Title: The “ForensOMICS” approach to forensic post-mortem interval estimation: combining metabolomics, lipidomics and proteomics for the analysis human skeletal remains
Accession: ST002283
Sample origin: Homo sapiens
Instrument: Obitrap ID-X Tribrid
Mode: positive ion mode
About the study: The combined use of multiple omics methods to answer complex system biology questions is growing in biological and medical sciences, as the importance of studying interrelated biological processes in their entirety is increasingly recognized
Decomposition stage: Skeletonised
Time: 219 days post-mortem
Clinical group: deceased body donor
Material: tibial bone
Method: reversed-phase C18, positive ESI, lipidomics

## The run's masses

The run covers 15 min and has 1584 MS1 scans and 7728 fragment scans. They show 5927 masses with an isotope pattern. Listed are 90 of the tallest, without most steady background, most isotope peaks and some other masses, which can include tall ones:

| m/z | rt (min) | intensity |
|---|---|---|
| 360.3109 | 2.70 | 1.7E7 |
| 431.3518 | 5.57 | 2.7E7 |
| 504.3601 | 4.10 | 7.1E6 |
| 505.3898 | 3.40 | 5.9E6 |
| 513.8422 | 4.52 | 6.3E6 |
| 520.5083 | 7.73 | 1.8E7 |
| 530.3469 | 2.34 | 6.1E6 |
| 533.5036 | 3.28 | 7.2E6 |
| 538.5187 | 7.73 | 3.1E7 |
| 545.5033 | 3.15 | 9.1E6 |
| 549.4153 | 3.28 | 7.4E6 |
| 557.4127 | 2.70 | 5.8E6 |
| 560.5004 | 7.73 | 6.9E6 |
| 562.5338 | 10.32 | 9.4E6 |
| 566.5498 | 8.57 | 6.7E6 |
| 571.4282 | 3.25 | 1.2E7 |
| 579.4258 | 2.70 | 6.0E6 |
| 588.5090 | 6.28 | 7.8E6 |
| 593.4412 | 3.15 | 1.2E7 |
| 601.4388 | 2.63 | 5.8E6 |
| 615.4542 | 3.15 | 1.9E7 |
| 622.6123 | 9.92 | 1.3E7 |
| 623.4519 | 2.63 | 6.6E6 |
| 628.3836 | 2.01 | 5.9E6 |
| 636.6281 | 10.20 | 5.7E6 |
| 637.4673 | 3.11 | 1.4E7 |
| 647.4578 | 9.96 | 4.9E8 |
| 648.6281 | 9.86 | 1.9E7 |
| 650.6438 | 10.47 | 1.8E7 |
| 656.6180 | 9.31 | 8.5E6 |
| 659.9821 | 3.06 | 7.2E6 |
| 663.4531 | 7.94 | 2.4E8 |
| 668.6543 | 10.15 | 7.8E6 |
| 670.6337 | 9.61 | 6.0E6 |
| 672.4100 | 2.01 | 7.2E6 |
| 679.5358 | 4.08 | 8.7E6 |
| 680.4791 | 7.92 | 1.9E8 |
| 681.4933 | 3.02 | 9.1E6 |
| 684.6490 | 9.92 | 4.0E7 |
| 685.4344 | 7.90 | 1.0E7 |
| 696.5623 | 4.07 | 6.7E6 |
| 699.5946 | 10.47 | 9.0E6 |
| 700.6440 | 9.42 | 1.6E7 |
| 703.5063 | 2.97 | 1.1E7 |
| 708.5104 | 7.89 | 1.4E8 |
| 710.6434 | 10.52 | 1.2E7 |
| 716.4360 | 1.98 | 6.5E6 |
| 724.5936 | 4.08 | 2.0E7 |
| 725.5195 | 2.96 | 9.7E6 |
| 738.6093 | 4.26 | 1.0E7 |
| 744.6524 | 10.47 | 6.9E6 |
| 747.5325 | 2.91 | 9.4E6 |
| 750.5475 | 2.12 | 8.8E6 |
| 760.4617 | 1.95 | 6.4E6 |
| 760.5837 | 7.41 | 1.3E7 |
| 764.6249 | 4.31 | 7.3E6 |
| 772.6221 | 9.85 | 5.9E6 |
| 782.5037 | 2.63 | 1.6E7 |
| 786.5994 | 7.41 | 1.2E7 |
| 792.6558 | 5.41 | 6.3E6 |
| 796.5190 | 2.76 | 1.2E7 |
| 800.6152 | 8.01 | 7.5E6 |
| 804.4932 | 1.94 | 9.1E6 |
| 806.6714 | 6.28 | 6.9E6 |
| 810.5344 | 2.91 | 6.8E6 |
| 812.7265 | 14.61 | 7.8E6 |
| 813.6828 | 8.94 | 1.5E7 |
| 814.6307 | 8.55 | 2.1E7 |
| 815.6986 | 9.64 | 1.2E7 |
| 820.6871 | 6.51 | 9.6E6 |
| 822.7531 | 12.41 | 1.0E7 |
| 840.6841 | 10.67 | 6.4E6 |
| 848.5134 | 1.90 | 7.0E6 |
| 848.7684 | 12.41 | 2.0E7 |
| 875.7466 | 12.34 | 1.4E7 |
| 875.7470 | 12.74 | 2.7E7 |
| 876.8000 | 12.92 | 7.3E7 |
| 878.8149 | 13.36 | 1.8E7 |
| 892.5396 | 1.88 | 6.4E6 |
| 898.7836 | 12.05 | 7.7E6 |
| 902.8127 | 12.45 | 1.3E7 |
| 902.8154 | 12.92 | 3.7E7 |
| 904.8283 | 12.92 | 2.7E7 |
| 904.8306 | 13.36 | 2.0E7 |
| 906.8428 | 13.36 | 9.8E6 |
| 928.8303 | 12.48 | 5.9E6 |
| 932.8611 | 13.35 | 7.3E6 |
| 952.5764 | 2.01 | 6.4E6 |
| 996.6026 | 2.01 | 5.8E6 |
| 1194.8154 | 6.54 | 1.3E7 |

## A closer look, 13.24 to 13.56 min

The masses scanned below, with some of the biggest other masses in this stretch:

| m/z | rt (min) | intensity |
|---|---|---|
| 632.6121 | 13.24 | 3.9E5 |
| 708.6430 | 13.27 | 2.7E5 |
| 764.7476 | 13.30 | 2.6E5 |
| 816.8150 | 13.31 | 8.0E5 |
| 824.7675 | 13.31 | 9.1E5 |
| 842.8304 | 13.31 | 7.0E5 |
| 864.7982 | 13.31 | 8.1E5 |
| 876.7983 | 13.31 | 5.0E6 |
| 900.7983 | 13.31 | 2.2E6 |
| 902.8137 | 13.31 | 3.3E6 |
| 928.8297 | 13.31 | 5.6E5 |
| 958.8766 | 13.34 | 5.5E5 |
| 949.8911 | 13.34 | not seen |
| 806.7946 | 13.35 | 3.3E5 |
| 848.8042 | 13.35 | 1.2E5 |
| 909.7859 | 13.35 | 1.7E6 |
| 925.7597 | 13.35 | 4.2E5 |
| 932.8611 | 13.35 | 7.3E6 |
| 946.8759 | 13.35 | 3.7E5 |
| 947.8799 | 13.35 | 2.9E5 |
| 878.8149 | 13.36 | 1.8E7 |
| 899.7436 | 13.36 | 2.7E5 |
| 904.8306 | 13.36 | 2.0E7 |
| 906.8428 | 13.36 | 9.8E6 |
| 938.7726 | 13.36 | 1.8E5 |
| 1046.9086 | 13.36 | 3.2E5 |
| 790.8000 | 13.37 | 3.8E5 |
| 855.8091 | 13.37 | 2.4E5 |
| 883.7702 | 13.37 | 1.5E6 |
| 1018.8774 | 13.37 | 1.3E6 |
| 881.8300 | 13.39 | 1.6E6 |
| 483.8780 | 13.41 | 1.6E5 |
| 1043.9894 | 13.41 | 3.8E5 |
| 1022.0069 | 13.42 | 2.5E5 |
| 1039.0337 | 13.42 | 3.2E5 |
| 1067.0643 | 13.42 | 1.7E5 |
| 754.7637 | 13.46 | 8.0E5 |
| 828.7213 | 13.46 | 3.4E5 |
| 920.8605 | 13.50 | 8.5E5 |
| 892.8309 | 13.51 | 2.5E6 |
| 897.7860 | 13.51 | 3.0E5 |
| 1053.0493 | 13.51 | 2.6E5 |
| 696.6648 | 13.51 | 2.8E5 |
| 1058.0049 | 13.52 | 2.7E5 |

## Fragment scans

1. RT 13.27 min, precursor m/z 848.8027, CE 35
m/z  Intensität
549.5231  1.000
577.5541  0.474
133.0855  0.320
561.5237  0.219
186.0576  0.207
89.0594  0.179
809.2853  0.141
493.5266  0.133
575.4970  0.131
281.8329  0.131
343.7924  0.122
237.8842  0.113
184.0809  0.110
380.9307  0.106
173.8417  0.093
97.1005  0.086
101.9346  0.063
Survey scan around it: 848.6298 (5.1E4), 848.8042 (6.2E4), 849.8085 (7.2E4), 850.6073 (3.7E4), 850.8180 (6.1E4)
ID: Ion formula probably C54H106NO5+.
Fragment ions: 577.5541 C38H73O3+; 561.5237 C37H69O3+; 549.5231 C36H69O3+; 97.1005 C7H13+

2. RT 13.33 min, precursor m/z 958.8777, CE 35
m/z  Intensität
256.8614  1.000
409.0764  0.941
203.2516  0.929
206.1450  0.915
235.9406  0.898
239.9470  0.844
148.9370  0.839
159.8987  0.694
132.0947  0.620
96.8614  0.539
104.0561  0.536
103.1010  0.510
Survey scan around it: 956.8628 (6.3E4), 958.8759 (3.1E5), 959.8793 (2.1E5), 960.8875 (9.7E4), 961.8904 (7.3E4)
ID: Ion formula probably C61H116NO6+. Some main peaks are unassigned, so the spectrum may be mixed.

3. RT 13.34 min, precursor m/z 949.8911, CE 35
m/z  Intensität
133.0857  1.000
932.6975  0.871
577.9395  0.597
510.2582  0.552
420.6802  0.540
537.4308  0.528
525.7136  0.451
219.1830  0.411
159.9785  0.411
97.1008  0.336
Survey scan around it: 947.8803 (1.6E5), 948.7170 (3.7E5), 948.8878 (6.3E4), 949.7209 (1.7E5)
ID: Ion formula probably C59H117N2O6+. This ion alone may not settle the call.

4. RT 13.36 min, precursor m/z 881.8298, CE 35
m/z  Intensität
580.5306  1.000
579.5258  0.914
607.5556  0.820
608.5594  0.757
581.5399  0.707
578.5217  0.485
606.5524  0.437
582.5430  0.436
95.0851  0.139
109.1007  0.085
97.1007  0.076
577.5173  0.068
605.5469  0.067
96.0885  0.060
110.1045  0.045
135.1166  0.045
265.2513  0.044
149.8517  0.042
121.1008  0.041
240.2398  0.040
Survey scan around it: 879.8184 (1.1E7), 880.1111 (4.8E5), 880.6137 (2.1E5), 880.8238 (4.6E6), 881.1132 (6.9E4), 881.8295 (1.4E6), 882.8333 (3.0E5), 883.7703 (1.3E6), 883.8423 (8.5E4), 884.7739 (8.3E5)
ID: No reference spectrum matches. No confident formula. Fragments with one fitting formula: 109.1007 C8H13+, 97.1007 C7H13+, 95.0851 C7H11+.

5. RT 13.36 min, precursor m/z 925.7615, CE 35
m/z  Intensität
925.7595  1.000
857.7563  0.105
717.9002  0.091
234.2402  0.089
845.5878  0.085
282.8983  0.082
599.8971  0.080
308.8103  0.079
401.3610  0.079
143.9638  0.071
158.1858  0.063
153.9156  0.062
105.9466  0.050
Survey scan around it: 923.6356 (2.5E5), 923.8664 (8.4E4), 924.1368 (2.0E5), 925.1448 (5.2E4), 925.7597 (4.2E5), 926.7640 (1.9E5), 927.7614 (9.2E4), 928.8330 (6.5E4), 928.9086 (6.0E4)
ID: Ion formula C57H106KO6+; adduct and structure open. This ion alone may not settle the call.

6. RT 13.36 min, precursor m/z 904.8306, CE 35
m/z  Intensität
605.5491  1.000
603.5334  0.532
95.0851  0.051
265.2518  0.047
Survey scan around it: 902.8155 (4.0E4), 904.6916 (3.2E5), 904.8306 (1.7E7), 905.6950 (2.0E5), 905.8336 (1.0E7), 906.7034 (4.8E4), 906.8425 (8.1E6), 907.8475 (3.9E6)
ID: Appears at about the same time as scan 5, and the two masses fit one molecule, C57H106O6, as [M+K]+ there and [M+NH4]+ here. triacylglycerol; TG 54:2; C57H106O6; [M+NH4]+.
Fragment ions: 605.5491 C39H73O4+; 603.5334 C39H71O4+; 265.2518 C18H33O+; 95.0851 C7H11+

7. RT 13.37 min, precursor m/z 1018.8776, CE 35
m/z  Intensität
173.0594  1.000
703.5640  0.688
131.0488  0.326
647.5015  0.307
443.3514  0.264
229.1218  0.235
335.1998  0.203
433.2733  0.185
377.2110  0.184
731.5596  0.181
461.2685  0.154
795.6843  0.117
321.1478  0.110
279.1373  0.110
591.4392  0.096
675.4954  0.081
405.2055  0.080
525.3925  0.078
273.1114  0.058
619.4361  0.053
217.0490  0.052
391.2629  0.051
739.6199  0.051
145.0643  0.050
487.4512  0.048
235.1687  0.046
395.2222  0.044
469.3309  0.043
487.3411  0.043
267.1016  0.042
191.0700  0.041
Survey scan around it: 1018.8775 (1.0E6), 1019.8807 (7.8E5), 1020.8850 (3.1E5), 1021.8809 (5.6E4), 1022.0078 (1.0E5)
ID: Ion formula probably C66H116NO6+.
Fragment ions: 795.6843 C52H91O5+; 739.6199 C48H83O5+; 703.5640 C47H75O4+; 647.5015 C43H67O4+; 591.4392 C39H59O4+; 487.4512 C33H59O2+; 487.3411 C30H47O5+; 469.3309 C30H45O4+; 461.2685 C30H37O4+; 443.3514 C29H47O3+; 433.2733 C29H37O3+; 405.2055 C26H29O4+; 391.2629 C27H35O2+; 377.2110 C25H29O3+; 335.1998 C23H27O2+; 321.1478 C21H21O3+; 279.1373 C19H19O2+; 273.1114 C16H17O4+; 267.1016 C17H15O3+; 235.1687 C15H23O2+; 229.1218 C15H17O2+; 217.0490 C12H9O4+; 191.0700 C11H11O3+; 173.0594 C11H9O2+; 145.0643 C10H9O+; 131.0488 C9H7O+

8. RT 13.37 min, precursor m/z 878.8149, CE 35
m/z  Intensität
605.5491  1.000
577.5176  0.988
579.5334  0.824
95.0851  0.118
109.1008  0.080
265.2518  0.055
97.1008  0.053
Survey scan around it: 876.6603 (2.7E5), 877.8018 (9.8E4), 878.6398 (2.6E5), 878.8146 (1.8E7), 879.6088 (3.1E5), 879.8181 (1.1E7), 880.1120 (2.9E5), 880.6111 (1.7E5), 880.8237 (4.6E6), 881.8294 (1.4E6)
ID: Level 3: TG 52:1 | C55H104O6 | [M+NH4]+. Sum composition; the individual chains are not resolved.
Fragment ions: 605.5491 C39H73O4+; 579.5334 C37H71O4+; 577.5176 C37H69O4+; 265.2518 C18H33O+; 109.1008 C8H13+; 97.1008 C7H13+; 95.0851 C7H11+

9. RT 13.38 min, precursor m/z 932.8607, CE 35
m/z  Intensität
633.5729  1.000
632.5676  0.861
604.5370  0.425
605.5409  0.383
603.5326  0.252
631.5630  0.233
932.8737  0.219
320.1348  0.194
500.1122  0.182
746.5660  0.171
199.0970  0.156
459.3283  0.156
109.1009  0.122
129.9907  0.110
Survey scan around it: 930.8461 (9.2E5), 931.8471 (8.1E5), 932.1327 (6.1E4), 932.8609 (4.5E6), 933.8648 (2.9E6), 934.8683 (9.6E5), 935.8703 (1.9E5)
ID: Ion formula C59H114NO6+; adduct and structure open.

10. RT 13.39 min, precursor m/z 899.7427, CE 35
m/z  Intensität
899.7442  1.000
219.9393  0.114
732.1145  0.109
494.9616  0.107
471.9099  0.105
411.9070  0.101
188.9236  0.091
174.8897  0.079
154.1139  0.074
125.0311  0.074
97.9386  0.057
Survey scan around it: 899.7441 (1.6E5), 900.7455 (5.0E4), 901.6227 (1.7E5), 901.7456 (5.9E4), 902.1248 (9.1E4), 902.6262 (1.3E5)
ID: Comes out with scan 8, and together they fit one molecule, C55H104O6, as [M+NH4]+ there and [M+K]+ here. So this ion is probably C55H104KO6+.

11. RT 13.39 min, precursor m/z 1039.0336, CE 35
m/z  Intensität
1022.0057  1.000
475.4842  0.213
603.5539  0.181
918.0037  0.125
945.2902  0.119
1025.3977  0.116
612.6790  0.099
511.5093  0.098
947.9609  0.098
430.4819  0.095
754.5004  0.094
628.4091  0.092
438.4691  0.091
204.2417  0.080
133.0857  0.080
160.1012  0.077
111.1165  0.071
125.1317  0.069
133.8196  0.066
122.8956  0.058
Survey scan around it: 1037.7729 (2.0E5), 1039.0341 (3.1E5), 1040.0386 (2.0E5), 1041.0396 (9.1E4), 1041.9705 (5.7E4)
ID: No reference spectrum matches. No confident formula. Losses from the precursor: NH3 to 1022.0057. Fragments with one fitting formula: 125.1317 C9H17+, 111.1165 C8H15+.

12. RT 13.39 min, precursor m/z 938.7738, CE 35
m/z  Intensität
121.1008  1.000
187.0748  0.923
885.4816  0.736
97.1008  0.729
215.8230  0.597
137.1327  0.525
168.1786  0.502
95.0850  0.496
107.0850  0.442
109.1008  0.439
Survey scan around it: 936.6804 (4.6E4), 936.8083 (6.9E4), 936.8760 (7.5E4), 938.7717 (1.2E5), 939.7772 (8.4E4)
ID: Ion formula probably C57H105NNaO7+. This ion alone may not settle the call. (p = 0.65).
Fragment ions: 187.0748 C12H11O2+; 137.1327 C10H17+; 121.1008 C9H13+; 109.1008 C8H13+; 107.0850 C8H11+; 97.1008 C7H13+; 95.0850 C7H11+

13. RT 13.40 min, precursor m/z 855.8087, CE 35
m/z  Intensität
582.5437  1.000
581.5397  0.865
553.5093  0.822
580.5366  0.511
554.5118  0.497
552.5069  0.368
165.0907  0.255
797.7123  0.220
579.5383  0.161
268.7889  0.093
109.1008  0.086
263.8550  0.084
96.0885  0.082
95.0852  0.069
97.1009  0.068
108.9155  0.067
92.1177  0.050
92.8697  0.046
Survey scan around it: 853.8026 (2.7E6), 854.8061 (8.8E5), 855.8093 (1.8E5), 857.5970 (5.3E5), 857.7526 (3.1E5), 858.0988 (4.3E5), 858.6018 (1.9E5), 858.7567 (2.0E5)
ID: Ion formula probably C52H107N2O6+. This ion alone may not settle the call.

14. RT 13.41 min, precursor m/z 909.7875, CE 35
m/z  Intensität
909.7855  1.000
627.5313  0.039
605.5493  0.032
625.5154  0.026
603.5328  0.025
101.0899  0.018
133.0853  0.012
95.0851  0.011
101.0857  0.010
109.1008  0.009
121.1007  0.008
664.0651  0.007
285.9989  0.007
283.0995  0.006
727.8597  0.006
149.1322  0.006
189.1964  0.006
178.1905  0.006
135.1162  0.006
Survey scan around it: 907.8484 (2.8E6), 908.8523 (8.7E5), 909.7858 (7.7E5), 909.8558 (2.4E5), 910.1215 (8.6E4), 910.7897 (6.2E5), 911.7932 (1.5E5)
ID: Elutes with scan 6, and together they fit one molecule, C57H106O6, as [M+NH4]+ there and [M+Na]+ here. The ion is then C57H106NaO6+.
Fragment ions: 909.7855 C57H106NaO6+ (precursor); 625.5154 C39H70NaO4+; 605.5493 C39H73O4+; 149.1322 C11H17+; 135.1162 C10H15+; 121.1007 C9H13+; 109.1008 C8H13+; 95.0851 C7H11+

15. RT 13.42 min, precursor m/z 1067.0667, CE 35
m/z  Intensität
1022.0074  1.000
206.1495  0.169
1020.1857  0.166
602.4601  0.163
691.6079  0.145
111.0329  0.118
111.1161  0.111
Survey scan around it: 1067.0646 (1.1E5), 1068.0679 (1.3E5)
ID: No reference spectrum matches. No confident formula. Losses from the precursor: C2H7N to 1022.0074. Fragments with one fitting formula: 111.1161 C8H15+.

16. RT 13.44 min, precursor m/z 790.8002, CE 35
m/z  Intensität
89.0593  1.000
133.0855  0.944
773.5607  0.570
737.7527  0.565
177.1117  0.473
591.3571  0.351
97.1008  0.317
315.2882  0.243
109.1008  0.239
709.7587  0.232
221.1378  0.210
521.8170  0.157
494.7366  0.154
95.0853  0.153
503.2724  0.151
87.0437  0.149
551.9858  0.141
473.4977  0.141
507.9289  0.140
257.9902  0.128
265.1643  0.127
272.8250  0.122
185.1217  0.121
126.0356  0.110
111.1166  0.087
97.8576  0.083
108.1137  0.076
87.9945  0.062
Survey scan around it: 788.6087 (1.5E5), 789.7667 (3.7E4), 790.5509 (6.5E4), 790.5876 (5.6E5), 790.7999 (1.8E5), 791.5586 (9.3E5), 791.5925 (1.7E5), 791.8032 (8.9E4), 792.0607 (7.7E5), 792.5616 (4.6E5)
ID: Ion formula probably C52H104NO3+. (p = 0.59) The spectrum may be mixed.
Fragment ions: 737.7527 C52H97O+ (loss of 2 H2O + NH3); 709.7587 C51H97+; 315.2882 C19H39O3+; 111.1166 C8H15+; 109.1008 C8H13+; 97.1008 C7H13+; 95.0853 C7H11+; 87.0437 C4H7O2+

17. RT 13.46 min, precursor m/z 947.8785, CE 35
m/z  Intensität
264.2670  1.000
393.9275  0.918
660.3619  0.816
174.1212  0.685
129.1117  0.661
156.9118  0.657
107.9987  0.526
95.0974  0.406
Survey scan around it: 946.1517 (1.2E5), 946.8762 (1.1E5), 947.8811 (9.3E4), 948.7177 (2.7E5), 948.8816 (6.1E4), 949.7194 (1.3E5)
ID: Ion formula probably C60H116NO6+. What was isolated is the M+1 isotope of that ion.

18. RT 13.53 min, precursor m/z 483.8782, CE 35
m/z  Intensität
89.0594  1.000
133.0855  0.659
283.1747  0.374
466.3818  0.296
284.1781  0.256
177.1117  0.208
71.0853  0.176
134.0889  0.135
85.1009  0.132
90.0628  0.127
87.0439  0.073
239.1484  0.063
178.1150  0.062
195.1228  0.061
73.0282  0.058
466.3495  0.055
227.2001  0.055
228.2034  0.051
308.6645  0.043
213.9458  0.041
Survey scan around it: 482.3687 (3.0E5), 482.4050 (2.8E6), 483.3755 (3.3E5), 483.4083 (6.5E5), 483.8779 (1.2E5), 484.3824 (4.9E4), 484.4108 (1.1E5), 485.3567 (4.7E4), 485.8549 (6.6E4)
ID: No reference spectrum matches. No confident formula. Fragments with one fitting formula: 89.0594 C4H9O2+, 87.0439 C4H7O2+, 85.1009 C6H13+, 73.0282 C3H5O2+, 71.0853 C5H11+. Often a marker: 89.0594 (polyethylene glycol unit); isomers are possible. The spectrum may be mixed.

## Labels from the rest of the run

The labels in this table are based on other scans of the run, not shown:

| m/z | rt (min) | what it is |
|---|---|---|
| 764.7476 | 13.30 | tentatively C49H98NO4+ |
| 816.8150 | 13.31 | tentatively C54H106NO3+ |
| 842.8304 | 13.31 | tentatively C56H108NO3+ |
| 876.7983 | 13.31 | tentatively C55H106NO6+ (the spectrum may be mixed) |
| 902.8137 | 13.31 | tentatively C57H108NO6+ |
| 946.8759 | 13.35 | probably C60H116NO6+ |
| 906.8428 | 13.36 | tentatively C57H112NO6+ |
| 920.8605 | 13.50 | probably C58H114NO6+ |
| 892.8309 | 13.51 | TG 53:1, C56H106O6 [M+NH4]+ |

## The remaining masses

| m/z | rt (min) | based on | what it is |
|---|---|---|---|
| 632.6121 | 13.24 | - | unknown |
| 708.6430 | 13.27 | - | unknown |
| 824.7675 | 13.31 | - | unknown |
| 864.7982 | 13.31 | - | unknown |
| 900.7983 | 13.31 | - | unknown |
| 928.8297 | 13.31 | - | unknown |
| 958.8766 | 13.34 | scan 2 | tentatively C61H116NO6+ (the spectrum may be mixed) |
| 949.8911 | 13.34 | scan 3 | tentatively C59H117N2O6+ (not in the survey scan, so doubtful) |
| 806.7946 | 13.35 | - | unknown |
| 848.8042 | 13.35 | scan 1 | tentatively C54H106NO5+ |
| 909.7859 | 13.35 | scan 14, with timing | probably [M+Na]+ of the molecule that gives 904.8306 (TG 54:2) |
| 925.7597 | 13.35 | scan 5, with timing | probably [M+K]+ of the molecule that gives 904.8306 (TG 54:2) |
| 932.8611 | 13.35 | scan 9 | probably C59H114NO6+ |
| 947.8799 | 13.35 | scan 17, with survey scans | probably an isotope peak of 946.8759 |
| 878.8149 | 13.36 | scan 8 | TG 52:1, C55H104O6 [M+NH4]+ |
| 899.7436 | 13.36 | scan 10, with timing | probably [M+K]+ of the molecule that gives 878.8149 (TG 52:1) |
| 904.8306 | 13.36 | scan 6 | TG 54:2, C57H106O6 [M+NH4]+ |
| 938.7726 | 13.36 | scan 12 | tentatively C57H105NNaO7+ |
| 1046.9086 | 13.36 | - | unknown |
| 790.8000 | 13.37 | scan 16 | tentatively C52H104NO3+ (the spectrum may be mixed) |
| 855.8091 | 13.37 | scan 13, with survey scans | probably an isotope peak of 852.7994, and not the ion that its scan alone suggests |
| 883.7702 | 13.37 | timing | probably [M+Na]+ of the molecule that gives 878.8149 (TG 52:1) |
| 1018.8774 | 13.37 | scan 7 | tentatively C66H116NO6+ |
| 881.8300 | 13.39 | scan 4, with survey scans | probably an isotope peak of 878.8149 |
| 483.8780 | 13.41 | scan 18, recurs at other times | unknown (perhaps background, or a peak's tail) |
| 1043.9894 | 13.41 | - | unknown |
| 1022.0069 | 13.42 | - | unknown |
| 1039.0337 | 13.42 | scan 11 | unknown |
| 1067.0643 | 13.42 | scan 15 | unknown |
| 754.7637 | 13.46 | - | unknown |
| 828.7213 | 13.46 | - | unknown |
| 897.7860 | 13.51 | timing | probably [M+Na]+ of the molecule that gives 892.8309 (TG 53:1) |
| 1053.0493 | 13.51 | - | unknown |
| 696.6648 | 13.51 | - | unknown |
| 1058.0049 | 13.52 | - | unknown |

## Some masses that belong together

- At 13.36 min, 3 masses probably come from one molecule, TG 54:2 (C57H106O6): 904.8306 [M+NH4]+, 909.7859 [M+Na]+ and 925.7597 [M+K]+.
- At 13.36 min, 3 masses probably come from one molecule, TG 52:1 (C55H104O6): 878.8149 [M+NH4]+, 883.7702 [M+Na]+ and 899.7436 [M+K]+.
- At 13.51 min, 2 masses probably come from one molecule, TG 53:1 (C56H106O6): 892.8309 [M+NH4]+ and 897.7860 [M+Na]+.